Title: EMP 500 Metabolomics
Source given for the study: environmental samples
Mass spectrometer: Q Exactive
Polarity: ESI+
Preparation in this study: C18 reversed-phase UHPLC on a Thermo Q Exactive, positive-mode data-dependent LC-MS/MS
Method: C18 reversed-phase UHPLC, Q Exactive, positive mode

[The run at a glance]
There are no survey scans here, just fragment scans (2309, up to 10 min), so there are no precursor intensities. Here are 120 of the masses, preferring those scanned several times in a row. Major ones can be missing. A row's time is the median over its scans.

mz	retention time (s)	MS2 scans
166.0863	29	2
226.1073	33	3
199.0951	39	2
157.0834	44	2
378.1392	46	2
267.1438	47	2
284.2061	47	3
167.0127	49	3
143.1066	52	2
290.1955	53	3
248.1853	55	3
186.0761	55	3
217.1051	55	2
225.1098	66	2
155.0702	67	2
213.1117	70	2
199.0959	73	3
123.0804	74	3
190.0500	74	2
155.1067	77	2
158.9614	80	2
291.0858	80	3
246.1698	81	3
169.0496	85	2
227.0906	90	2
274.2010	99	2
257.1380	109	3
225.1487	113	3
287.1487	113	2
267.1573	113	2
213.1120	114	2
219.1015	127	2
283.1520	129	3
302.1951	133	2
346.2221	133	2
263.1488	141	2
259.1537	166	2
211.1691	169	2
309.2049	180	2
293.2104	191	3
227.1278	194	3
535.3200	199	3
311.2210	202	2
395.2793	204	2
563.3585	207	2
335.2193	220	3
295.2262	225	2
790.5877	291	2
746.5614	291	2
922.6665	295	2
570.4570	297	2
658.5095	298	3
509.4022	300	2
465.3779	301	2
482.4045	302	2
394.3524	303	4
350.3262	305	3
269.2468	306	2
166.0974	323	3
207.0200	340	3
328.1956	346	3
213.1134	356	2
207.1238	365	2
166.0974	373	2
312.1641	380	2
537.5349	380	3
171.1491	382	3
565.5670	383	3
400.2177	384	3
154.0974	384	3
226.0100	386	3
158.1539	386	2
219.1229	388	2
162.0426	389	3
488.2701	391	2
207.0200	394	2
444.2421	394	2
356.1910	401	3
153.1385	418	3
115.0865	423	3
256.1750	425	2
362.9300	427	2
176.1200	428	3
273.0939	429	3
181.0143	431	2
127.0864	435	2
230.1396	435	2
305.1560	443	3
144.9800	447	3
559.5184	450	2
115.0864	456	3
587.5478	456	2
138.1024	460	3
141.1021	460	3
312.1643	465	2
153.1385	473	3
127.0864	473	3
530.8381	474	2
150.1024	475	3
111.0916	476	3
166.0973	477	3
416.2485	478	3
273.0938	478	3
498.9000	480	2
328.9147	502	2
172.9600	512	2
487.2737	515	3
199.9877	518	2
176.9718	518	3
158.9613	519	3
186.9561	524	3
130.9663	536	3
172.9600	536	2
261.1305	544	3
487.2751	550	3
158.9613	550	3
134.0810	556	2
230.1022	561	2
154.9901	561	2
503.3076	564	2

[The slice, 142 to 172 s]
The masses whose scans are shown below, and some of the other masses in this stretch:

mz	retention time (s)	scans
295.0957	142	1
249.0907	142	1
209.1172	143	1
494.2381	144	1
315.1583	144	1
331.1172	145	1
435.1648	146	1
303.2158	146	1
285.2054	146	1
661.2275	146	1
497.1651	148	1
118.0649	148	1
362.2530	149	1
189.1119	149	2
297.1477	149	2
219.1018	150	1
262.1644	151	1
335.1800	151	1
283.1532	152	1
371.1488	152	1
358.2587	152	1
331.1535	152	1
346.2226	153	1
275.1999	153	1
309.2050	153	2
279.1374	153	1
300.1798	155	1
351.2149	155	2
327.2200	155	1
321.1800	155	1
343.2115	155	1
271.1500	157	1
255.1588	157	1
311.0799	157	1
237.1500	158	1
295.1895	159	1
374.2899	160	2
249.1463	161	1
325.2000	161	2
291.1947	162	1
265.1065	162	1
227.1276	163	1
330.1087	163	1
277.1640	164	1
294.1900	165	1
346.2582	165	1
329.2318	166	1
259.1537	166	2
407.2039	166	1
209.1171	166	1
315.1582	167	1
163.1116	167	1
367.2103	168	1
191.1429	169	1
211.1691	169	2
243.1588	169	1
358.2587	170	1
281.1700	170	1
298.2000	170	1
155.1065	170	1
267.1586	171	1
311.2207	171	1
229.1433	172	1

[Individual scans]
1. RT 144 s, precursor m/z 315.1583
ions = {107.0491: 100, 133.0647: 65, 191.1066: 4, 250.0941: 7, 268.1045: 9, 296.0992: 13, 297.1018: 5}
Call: Level 3: C19H22O4 | [M+H]+ | Platyphyllonol or isomer | O=C(CCc1ccc(O)cc1)CC(O)CCc1ccc(O)cc1.
Assigned peaks: 133.0647 C9H9O+; 107.0491 C7H7O+

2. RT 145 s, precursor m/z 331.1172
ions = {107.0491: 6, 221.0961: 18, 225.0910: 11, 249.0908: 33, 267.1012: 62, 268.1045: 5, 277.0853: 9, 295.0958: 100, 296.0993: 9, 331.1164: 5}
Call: Ion C18H19O6+, likely [M+H]+ of C18H18O6; structure open.
Structure candidates for C18H18O6 [M+H]+, most likely first: O=C(O)CCc1ccc(O)c(-c2cc(CCC(=O)O)ccc2O)c1, p=26%; O=C(O)CCc1ccc(Oc2cc(CCC(=O)O)ccc2O)cc1, p=8%; other, p=66%
Assigned peaks: 331.1164 C18H19O6+ precursor; 295.0958 C18H15O4+ (2 H2O lost); 277.0853 C18H13O3+ (3 H2O lost); 267.1012 C17H15O3+ (CH2O2 + H2O lost); 249.0908 C17H13O2+; 225.0910 C15H13O2+; 221.0961 C16H13O+; 107.0491 C7H7O+

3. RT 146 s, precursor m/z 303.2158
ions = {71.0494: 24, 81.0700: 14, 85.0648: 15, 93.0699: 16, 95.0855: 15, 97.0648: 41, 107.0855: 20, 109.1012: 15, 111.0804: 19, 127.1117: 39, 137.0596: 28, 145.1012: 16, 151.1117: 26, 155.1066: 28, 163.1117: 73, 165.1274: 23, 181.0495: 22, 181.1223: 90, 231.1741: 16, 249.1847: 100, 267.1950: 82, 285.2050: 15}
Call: Ion C16H31O5+, likely [M+H]+ of C16H30O5; structure open.
Assigned peaks: 285.2050 C16H29O4+ (H2O lost); 267.1950 C16H27O3+ (2 H2O lost); 249.1847 C16H25O2+ (3 H2O lost); 231.1741 C16H23O+; 165.1274 C11H17O+; 163.1117 C11H15O+; 155.1066 C9H15O2+; 151.1117 C10H15O+; 145.1012 C11H13+; 137.0596 C8H9O2+; 127.1117 C8H15O+; 111.0804 C7H11O+; 109.1012 C8H13+; 107.0855 C8H11+; 97.0648 C6H9O+; 95.0855 C7H11+; 93.0699 C7H9+; 85.0648 C5H9O+; 81.0700 C6H9+; 71.0494 C4H7O+

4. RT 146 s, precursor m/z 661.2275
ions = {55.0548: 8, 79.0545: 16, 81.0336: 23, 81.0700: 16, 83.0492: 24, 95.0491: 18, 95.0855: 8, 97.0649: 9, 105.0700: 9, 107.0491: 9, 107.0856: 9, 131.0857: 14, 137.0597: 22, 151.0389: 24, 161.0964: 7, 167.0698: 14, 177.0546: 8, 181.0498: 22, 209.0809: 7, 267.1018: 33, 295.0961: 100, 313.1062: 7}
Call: Comes out with scan 2, and together they fit one molecule, C18H18O6, as [M+H]+ there and [2M+H]+ here. The ion is then C36H37O12+.
Assigned peaks: 313.1062 C18H17O5+; 295.0961 C18H15O4+; 267.1018 C17H15O3+; 209.0809 C11H13O4+; 181.0498 C9H9O4+; 177.0546 C10H9O3+; 167.0698 C9H11O3+; 161.0964 C11H13O+; 151.0389 C8H7O3+; 137.0597 C8H9O2+; 131.0857 C10H11+; 107.0856 C8H11+; 107.0491 C7H7O+; 105.0700 C8H9+; 97.0649 C6H9O+; 95.0855 C7H11+; 95.0491 C6H7O+; 83.0492 C5H7O+; 81.0700 C6H9+; 81.0336 C5H5O+; 79.0545 C6H7+; 55.0548 C4H7+

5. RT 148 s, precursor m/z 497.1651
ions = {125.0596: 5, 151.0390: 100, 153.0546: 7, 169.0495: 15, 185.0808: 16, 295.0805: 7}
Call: Ion formula C23H29O12+; adduct and structure open. Likely class: Tannins.
Assigned peaks: 295.0805 C14H15O7+; 185.0808 C9H13O4+; 169.0495 C8H9O4+; 153.0546 C8H9O3+; 151.0390 C8H7O3+; 125.0596 C7H9O2+

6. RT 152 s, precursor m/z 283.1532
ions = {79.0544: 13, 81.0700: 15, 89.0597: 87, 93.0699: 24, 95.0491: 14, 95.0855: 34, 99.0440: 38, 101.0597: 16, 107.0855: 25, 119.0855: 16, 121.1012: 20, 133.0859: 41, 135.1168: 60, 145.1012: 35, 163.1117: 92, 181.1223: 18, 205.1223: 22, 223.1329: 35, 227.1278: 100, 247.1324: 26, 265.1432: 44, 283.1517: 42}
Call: Ion formula C15H23O5+; adduct and structure open.
Assigned peaks: 283.1517 C15H23O5+ precursor; 265.1432 C15H21O4+ (H2O lost); 247.1324 C15H19O3+ (2 H2O lost); 227.1278 C12H19O4+ (C3H4O lost); 223.1329 C13H19O3+ (C2H4O2 lost); 205.1223 C13H17O2+ (C2H6O3 lost); 181.1223 C11H17O2+; 163.1117 C11H15O+; 145.1012 C11H13+; 135.1168 C10H15+; 133.0859 C6H13O3+; 121.1012 C9H13+; 119.0855 C9H11+; 107.0855 C8H11+; 101.0597 C5H9O2+; 99.0440 C5H7O2+; 95.0855 C7H11+; 95.0491 C6H7O+; 93.0699 C7H9+; 89.0597 C4H9O2+; 81.0700 C6H9+; 79.0544 C6H7+

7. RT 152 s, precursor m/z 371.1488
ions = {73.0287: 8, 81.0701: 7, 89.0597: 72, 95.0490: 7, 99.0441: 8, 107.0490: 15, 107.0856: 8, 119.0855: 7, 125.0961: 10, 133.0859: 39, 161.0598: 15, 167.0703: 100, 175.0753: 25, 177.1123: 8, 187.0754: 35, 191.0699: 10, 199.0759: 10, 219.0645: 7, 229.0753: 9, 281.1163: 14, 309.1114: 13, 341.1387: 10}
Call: Ion C21H23O6+, likely [M+H]+ of C21H22O6; structure open.
Assigned peaks: 341.1387 C20H21O5+ (CH2O lost); 309.1114 C19H17O4+ (C2H6O2 lost); 281.1163 C18H17O3+ (C3H6O3 lost); 219.0645 C12H11O4+; 199.0759 C13H11O2+; 191.0699 C11H11O3+; 187.0754 C12H11O2+; 175.0753 C11H11O2+; 167.0703 C9H11O3+; 161.0598 C10H9O2+; 125.0961 C8H13O+; 119.0855 C9H11+; 107.0856 C8H11+; 107.0490 C7H7O+; 99.0441 C5H7O2+; 95.0490 C6H7O+; 81.0701 C6H9+; 73.0287 C3H5O2+

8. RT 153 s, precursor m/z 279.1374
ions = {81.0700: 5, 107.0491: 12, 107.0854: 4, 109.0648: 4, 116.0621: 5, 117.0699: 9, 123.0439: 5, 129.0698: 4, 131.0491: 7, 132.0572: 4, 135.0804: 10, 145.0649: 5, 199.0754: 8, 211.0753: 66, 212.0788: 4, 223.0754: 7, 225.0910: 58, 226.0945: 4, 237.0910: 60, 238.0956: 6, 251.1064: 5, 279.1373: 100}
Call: Ion formula C19H19O2+; adduct and structure open.
Assigned peaks: 279.1373 C19H19O2+ precursor; 251.1064 C17H15O2+ (C2H4 lost); 237.0910 C16H13O2+ (C3H6 lost); 225.0910 C15H13O2+ (C4H6 lost); 223.0754 C15H11O2+ (C4H8 lost); 211.0753 C14H11O2+ (C5H8 lost); 199.0754 C13H11O2+ (C6H8 lost); 145.0649 C10H9O+; 135.0804 C9H11O+; 131.0491 C9H7O+; 129.0698 C10H9+; 123.0439 C7H7O2+; 117.0699 C9H9+; 109.0648 C7H9O+; 107.0854 C8H11+; 107.0491 C7H7O+; 81.0700 C6H9+

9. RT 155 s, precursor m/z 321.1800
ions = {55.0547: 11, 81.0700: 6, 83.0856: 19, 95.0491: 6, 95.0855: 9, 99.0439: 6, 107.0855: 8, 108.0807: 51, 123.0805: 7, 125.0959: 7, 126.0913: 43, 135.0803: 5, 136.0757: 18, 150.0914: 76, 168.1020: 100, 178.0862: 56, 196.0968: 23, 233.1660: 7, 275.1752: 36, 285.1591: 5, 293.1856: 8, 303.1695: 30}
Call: Ion C17H25N2O4+, likely [M+H]+ of C17H24N2O4; structure open.
Assigned peaks: 303.1695 C17H23N2O3+ (H2O lost); 293.1856 C16H25N2O3+ (CO lost); 285.1591 C17H21N2O2+ (2 H2O lost); 275.1752 C16H23N2O2+ (CH2O2 lost); 233.1660 C14H21N2O+ (C3H4O3 lost); 196.0968 C10H14NO3+; 178.0862 C10H12NO2+; 168.1020 C9H14NO2+; 150.0914 C9H12NO+; 136.0757 C8H10NO+; 135.0803 C9H11O+; 126.0913 C7H12NO+; 125.0959 C8H13O+; 123.0805 C8H11O+; 108.0807 C7H10N+; 107.0855 C8H11+; 99.0439 C5H7O2+; 95.0855 C7H11+; 95.0491 C6H7O+; 83.0856 C6H11+; 81.0700 C6H9+; 55.0547 C4H7+

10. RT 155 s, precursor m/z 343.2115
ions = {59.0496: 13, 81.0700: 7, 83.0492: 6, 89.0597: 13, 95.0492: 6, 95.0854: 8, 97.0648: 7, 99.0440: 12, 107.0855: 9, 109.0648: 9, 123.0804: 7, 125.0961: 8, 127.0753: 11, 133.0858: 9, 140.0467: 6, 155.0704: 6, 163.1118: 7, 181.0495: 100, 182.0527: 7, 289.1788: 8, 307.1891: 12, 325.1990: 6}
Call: Ion C18H31O6+, likely [M+H]+ of C18H30O6; structure open.
Assigned peaks: 307.1891 C18H27O4+ (2 H2O lost); 289.1788 C18H25O3+ (3 H2O lost); 181.0495 C9H9O4+; 163.1118 C11H15O+; 155.0704 C8H11O3+; 133.0858 C6H13O3+; 127.0753 C7H11O2+; 125.0961 C8H13O+; 123.0804 C8H11O+; 109.0648 C7H9O+; 107.0855 C8H11+; 99.0440 C5H7O2+; 97.0648 C6H9O+; 95.0854 C7H11+; 95.0492 C6H7O+; 89.0597 C4H9O2+; 83.0492 C5H7O+; 81.0700 C6H9+; 59.0496 C3H7O+

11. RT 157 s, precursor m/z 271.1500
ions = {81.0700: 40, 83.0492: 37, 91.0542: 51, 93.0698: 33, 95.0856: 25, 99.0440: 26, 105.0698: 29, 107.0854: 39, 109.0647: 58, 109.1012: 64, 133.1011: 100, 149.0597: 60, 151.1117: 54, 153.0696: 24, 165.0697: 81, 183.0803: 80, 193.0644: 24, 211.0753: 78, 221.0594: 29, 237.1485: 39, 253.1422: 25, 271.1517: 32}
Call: Ion formula probably C12H24NaO5+. This ion alone may not settle the call.
Assigned peaks: 271.1517 C12H24NaO5+ precursor; 253.1422 C12H22NaO4+ (H2O lost); 151.1117 C10H15O+; 133.1011 C10H13+; 109.1012 C8H13+; 109.0647 C7H9O+; 107.0854 C8H11+; 105.0698 C8H9+; 99.0440 C5H7O2+; 95.0856 C7H11+; 93.0698 C7H9+; 91.0542 C7H7+; 83.0492 C5H7O+; 81.0700 C6H9+

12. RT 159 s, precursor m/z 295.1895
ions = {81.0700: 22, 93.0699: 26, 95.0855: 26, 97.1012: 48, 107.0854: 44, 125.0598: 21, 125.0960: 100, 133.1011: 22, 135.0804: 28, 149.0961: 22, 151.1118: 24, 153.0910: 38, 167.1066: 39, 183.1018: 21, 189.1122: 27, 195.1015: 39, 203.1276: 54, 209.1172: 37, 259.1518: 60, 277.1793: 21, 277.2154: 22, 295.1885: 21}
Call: Ion C17H27O4+, likely [M+H]+ of C17H26O4; structure open. A better scan would help confirm this.
Assigned peaks: 295.1885 C17H27O4+ precursor; 277.1793 C17H25O3+ (H2O lost); 209.1172 C12H17O3+ (C5H10O lost); 203.1276 C10H19O4+ (C7H8 lost); 195.1015 C11H15O3+; 189.1122 C9H17O4+; 183.1018 C10H15O3+; 167.1066 C10H15O2+; 153.0910 C9H13O2+; 151.1118 C10H15O+; 149.0961 C10H13O+; 135.0804 C9H11O+; 133.1011 C10H13+; 125.0960 C8H13O+; 125.0598 C7H9O2+; 107.0854 C8H11+; 97.1012 C7H13+; 95.0855 C7H11+; 93.0699 C7H9+; 81.0700 C6H9+

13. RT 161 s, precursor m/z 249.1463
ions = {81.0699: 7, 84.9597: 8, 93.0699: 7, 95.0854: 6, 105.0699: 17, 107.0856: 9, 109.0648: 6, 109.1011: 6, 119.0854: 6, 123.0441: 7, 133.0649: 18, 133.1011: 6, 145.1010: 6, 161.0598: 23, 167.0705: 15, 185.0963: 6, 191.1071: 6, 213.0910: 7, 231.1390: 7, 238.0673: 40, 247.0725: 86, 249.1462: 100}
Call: Ion formula C13H22NaO3+; adduct and structure open. This ion alone may not settle the call.

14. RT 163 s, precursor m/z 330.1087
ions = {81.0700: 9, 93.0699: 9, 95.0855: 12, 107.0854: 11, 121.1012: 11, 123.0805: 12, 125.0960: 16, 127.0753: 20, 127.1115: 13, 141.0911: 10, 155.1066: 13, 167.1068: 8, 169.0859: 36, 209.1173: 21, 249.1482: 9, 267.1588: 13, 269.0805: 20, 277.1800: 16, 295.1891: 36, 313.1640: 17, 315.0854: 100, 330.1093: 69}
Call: By mass alone: 155.1066 C9H15O2+, 141.0911 C8H13O2+, 127.0753 C7H11O2+, 123.0805 C8H11O+, 121.1012 C9H13+, 107.0854 C8H11+, 95.0855 C7H11+, 93.0699 C7H9+, 81.0700 C6H9+.

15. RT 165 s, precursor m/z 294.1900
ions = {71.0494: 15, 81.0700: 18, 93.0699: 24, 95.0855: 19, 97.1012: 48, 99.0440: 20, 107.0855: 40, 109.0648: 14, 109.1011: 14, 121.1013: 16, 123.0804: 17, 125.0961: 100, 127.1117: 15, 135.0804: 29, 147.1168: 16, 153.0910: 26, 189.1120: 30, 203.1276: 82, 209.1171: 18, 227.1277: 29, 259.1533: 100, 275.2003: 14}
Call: Probably MG 10:1;O2, C13H24O6, as [M+NH4]+.
Assigned peaks: 259.1533 C13H23O5+ (H2O + NH3 lost); 227.1277 C12H19O4+; 209.1171 C12H17O3+; 203.1276 C10H19O4+ (C3H9NO2 lost); 189.1120 C9H17O4+; 153.0910 C9H13O2+; 147.1168 C11H15+; 135.0804 C9H11O+; 127.1117 C8H15O+; 125.0961 C8H13O+; 123.0804 C8H11O+; 121.1013 C9H13+; 109.1011 C8H13+; 109.0648 C7H9O+; 107.0855 C8H11+; 99.0440 C5H7O2+; 97.1012 C7H13+; 95.0855 C7H11+; 93.0699 C7H9+; 81.0700 C6H9+; 71.0494 C4H7O+

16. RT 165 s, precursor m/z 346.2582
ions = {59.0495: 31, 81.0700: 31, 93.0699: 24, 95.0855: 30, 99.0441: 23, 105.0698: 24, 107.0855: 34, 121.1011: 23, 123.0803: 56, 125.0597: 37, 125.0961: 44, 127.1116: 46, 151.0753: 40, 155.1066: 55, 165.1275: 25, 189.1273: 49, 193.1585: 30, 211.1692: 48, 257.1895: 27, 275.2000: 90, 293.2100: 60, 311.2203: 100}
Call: Ion C18H36NO5+, likely [M+NH4]+ of C18H32O5; structure open.
Assigned peaks: 311.2203 C18H31O4+ (H2O + NH3 lost); 293.2100 C18H29O3+ (2 H2O + NH3 lost); 275.2000 C18H27O2+; 257.1895 C18H25O+; 211.1692 C13H23O2+; 189.1273 C13H17O+; 165.1275 C11H17O+; 155.1066 C9H15O2+; 151.0753 C9H11O2+; 127.1116 C8H15O+; 125.0961 C8H13O+; 125.0597 C7H9O2+; 123.0803 C8H11O+; 121.1011 C9H13+; 107.0855 C8H11+; 105.0698 C8H9+; 99.0441 C5H7O2+; 95.0855 C7H11+; 93.0699 C7H9+; 81.0700 C6H9+; 59.0495 C3H7O+

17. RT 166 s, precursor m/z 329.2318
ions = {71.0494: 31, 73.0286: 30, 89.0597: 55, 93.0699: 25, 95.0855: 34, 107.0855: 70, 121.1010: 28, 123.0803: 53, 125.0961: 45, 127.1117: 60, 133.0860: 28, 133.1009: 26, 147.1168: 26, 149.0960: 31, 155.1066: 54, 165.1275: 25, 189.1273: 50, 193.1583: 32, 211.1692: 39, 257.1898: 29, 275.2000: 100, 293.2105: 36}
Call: Appears at about the same time as scan 16, and the two masses fit one molecule, C18H32O5, as [M+NH4]+ there and [M+H]+ here. That would make the ion C18H33O5+.
Assigned peaks: 293.2105 C18H29O3+ (2 H2O lost); 275.2000 C18H27O2+ (3 H2O lost); 257.1898 C18H25O+; 211.1692 C13H23O2+; 193.1583 C13H21O+; 165.1275 C11H17O+; 155.1066 C9H15O2+; 149.0960 C10H13O+; 147.1168 C11H15+; 133.1009 C10H13+; 127.1117 C8H15O+; 125.0961 C8H13O+; 123.0803 C8H11O+; 121.1010 C9H13+; 107.0855 C8H11+; 95.0855 C7H11+; 93.0699 C7H9+; 73.0286 C3H5O2+; 71.0494 C4H7O+

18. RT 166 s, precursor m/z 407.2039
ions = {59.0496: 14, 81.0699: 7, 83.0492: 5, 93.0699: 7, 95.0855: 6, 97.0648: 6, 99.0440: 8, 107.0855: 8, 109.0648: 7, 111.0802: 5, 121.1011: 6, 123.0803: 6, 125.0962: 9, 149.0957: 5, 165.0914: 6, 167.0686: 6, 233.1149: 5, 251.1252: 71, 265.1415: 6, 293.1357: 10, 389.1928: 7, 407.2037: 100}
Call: Ion formula probably C20H32NaO7+. This spectrum alone may not be enough to confirm it.
Assigned peaks: 407.2037 C20H32NaO7+ precursor; 389.1928 C20H30NaO6+ (H2O lost); 293.1357 C14H22NaO5+; 265.1415 C13H22NaO4+; 251.1252 C12H20NaO4+; 233.1149 C12H18NaO3+; 167.0686 C7H12NaO3+; 165.0914 C10H13O2+; 149.0957 C10H13O+; 125.0962 C8H13O+; 123.0803 C8H11O+; 121.1011 C9H13+; 111.0802 C7H11O+; 109.0648 C7H9O+; 107.0855 C8H11+; 99.0440 C5H7O2+; 97.0648 C6H9O+; 95.0855 C7H11+; 93.0699 C7H9+; 83.0492 C5H7O+; 81.0699 C6H9+; 59.0496 C3H7O+

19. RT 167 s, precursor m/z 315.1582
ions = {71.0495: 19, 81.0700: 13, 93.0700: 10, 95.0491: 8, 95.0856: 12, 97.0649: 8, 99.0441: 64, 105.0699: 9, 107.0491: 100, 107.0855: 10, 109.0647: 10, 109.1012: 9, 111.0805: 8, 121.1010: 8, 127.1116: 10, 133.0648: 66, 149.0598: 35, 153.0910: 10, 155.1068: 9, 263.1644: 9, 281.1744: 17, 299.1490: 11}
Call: Likely Platyphyllonol, O=C(CCc1ccc(O)cc1)CC(O)CCc1ccc(O)cc1 or a close isomer (C19H22O4, [M+H]+).
Structure candidates for C19H22O4 [M+H]+, most likely first: Platyphyllonol, O=C(CCc1ccc(O)cc1)CC(O)CCc1ccc(O)cc1, p=36%; other, p=64%
Assigned peaks: 155.1068 C9H15O2+; 153.0910 C9H13O2+; 149.0598 C9H9O2+; 133.0648 C9H9O+; 127.1116 C8H15O+; 121.1010 C9H13+; 111.0805 C7H11O+; 109.1012 C8H13+; 109.0647 C7H9O+; 107.0855 C8H11+; 107.0491 C7H7O+; 105.0699 C8H9+; 99.0441 C5H7O2+; 97.0649 C6H9O+; 95.0856 C7H11+; 95.0491 C6H7O+; 93.0700 C7H9+; 81.0700 C6H9+; 71.0495 C4H7O+

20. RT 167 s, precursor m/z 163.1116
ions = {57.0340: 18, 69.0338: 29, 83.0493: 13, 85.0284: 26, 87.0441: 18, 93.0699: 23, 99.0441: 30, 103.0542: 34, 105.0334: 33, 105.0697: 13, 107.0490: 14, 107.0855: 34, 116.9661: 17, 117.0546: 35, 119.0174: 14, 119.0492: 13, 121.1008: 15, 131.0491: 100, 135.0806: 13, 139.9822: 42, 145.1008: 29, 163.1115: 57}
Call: Ion formula probably C11H15O+.
Assigned peaks: 163.1115 C11H15O+ precursor; 145.1008 C11H13+ (H2O lost); 135.0806 C9H11O+ (C2H4 lost); 121.1008 C9H13+ (C2H2O lost); 119.0492 C8H7O+ (C3H8 lost); 107.0855 C8H11+ (C3H4O lost); 107.0490 C7H7O+ (C4H8 lost); 105.0697 C8H9+ (C3H6O lost); 105.0334 C7H5O+ (C4H10 lost); 103.0542 C8H7+ (C3H8O lost); 93.0699 C7H9+ (C4H6O lost); 83.0493 C5H7O+ (C6H8 lost); 69.0338 C4H5O+ (C7H10 lost); 57.0340 C3H5O+

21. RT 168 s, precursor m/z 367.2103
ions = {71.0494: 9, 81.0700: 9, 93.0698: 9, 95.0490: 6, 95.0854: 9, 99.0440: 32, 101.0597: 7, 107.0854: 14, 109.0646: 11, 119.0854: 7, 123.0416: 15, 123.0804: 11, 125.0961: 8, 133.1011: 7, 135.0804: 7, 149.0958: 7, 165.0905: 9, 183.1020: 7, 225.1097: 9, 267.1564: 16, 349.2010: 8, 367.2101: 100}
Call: Ion C20H31O6+, likely [M+H]+ of C20H30O6; structure open. A better scan would help confirm this.
Assigned peaks: 367.2101 C20H31O6+ precursor; 349.2010 C20H29O5+ (H2O lost); 183.1020 C10H15O3+; 165.0905 C10H13O2+; 149.0958 C10H13O+; 135.0804 C9H11O+; 133.1011 C10H13+; 125.0961 C8H13O+; 123.0804 C8H11O+; 119.0854 C9H11+; 109.0646 C7H9O+; 107.0854 C8H11+; 101.0597 C5H9O2+; 99.0440 C5H7O2+; 95.0854 C7H11+; 95.0490 C6H7O+; 93.0698 C7H9+; 81.0700 C6H9+; 71.0494 C4H7O+

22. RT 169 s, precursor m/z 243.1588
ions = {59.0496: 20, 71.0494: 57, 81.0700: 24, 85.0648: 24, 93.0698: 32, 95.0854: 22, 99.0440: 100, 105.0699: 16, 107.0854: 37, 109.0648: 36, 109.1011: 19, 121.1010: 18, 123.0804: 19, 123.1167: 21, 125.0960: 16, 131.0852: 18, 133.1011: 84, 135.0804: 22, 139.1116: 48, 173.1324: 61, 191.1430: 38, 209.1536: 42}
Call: Ion C13H23O4+, likely [M+H]+ of C13H22O4; structure open.
Assigned peaks: 139.1116 C9H15O+; 133.1011 C10H13+; 131.0852 C10H11+; 125.0960 C8H13O+; 123.1167 C9H15+; 123.0804 C8H11O+; 121.1010 C9H13+; 109.1011 C8H13+; 109.0648 C7H9O+; 107.0854 C8H11+; 105.0699 C8H9+; 99.0440 C5H7O2+; 95.0854 C7H11+; 93.0698 C7H9+; 85.0648 C5H9O+; 81.0700 C6H9+; 71.0494 C4H7O+; 59.0496 C3H7O+

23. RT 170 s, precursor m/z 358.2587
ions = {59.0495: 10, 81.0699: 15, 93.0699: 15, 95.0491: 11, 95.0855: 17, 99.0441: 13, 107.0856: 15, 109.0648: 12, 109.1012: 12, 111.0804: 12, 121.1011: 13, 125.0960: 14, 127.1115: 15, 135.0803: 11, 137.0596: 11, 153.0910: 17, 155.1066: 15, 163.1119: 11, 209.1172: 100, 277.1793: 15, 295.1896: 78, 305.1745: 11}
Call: Ion formula probably C19H36NO5+.
Assigned peaks: 295.1896 C17H27O4+; 277.1793 C17H25O3+; 163.1119 C11H15O+; 155.1066 C9H15O2+; 153.0910 C9H13O2+; 137.0596 C8H9O2+; 135.0803 C9H11O+; 127.1115 C8H15O+; 125.0960 C8H13O+; 121.1011 C9H13+; 111.0804 C7H11O+; 109.1012 C8H13+; 109.0648 C7H9O+; 107.0856 C8H11+; 99.0441 C5H7O2+; 95.0855 C7H11+; 95.0491 C6H7O+; 93.0699 C7H9+; 81.0699 C6H9+; 59.0495 C3H7O+

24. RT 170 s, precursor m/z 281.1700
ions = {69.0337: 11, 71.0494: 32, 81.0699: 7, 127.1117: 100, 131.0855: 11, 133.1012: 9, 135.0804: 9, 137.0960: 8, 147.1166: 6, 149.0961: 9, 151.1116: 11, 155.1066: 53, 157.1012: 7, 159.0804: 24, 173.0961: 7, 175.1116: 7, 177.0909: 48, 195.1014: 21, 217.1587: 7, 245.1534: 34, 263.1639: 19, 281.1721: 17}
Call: By mass alone: 151.1116 C10H15O+, 149.0961 C10H13O+, 135.0804 C9H11O+, 133.1012 C10H13+, 131.0855 C10H11+, 127.1117 C8H15O+, 81.0699 C6H9+, 71.0494 C4H7O+, 69.0337 C4H5O+. Tentative formulas, best first: C11H25N2O6+ 0.09.

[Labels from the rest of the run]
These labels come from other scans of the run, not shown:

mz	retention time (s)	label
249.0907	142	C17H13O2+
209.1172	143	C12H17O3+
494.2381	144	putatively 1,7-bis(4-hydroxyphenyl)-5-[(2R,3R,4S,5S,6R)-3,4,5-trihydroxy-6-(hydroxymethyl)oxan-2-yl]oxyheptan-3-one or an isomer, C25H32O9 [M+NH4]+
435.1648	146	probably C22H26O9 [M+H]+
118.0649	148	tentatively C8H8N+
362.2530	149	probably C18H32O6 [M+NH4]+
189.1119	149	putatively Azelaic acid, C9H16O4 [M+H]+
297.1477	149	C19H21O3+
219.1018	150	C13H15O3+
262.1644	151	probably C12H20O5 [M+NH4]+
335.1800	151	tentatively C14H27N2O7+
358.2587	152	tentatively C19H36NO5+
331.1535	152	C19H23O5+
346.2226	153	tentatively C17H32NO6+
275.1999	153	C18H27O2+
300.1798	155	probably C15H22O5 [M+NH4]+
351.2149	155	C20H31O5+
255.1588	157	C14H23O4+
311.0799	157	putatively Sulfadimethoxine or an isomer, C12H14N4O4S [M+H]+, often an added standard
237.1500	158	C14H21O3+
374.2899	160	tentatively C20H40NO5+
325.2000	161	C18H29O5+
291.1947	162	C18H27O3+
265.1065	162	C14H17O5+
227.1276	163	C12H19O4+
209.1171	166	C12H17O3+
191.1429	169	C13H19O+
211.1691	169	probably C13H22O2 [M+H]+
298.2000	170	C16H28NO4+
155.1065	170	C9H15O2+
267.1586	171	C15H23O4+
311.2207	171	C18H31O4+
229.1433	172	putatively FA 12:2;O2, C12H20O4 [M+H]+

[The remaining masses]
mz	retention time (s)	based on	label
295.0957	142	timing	probably [M+H-2H2O]+ of the molecule that gives 331.1172 (C18H18O6)
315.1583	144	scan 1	tentatively Platyphyllonol or an isomer, C19H22O4 [M+H]+
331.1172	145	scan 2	probably C18H18O6 [M+H]+
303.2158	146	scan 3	probably C16H30O5 [M+H]+
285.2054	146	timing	probably [M+H-H2O]+ of the molecule that gives 303.2158 (C16H30O5)
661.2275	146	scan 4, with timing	probably [2M+H]+ of the molecule that gives 331.1172 (C18H18O6)
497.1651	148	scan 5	C23H29O12+
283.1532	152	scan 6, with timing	probably [M+H]+ of the molecule that gives 300.1798 (C15H22O5)
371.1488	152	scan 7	probably C21H22O6 [M+H]+
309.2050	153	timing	probably [M+H-2H2O]+ of the molecule that gives 362.2530 (C18H32O6)
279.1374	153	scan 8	C19H19O2+
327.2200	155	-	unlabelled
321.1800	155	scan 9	probably C17H24N2O4 [M+H]+
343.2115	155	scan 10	probably C18H30O6 [M+H]+
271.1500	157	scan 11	tentatively C12H24NaO5+
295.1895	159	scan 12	probably C17H26O4 [M+H]+
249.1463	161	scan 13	probably C13H22NaO3+
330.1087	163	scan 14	unlabelled
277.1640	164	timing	probably [M+H]+ of the molecule that gives 294.1900 (likely MG 10:1;O2)
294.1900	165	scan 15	likely MG 10:1;O2, C13H24O6 [M+NH4]+
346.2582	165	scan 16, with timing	probably [M+NH4]+ of the molecule that gives 329.2318 (C18H32O5)
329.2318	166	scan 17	probably C18H32O5 [M+H]+
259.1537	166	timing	probably [M+H-H2O]+ of the molecule that gives 294.1900 (likely MG 10:1;O2)
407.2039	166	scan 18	tentatively C20H32NaO7+
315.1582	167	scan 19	likely Platyphyllonol or an isomer, C19H22O4 [M+H]+
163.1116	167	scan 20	tentatively C11H15O+
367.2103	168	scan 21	probably C20H30O6 [M+H]+
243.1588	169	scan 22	probably C13H22O4 [M+H]+
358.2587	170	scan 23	tentatively C19H36NO5+
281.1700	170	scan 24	unlabelled

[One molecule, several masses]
- At 145 s, 3 masses probably come from one molecule, C18H18O6: 331.1172 [M+H]+, 295.0957 [M+H-2H2O]+ and 661.2275 [2M+H]+.
- At 146 s, 2 masses probably come from one molecule, C16H30O5: 303.2158 [M+H]+ and 285.2054 [M+H-H2O]+.
- At 149 s, 2 masses probably come from one molecule, C18H32O6: 362.2530 [M+NH4]+ and 309.2050 [M+H-2H2O]+.
- At 155 s, 2 masses probably come from one molecule, C15H22O5: 300.1798 [M+NH4]+ and 283.1532 [M+H]+.
- At 165 s, 3 masses probably come from one molecule, likely MG 10:1;O2 (C13H24O6): 294.1900 [M+NH4]+, 277.1640 [M+H]+ and 259.1537 [M+H-H2O]+.
- At 166 s, 2 masses probably come from one molecule, C18H32O5: 329.2318 [M+H]+ and 346.2582 [M+NH4]+.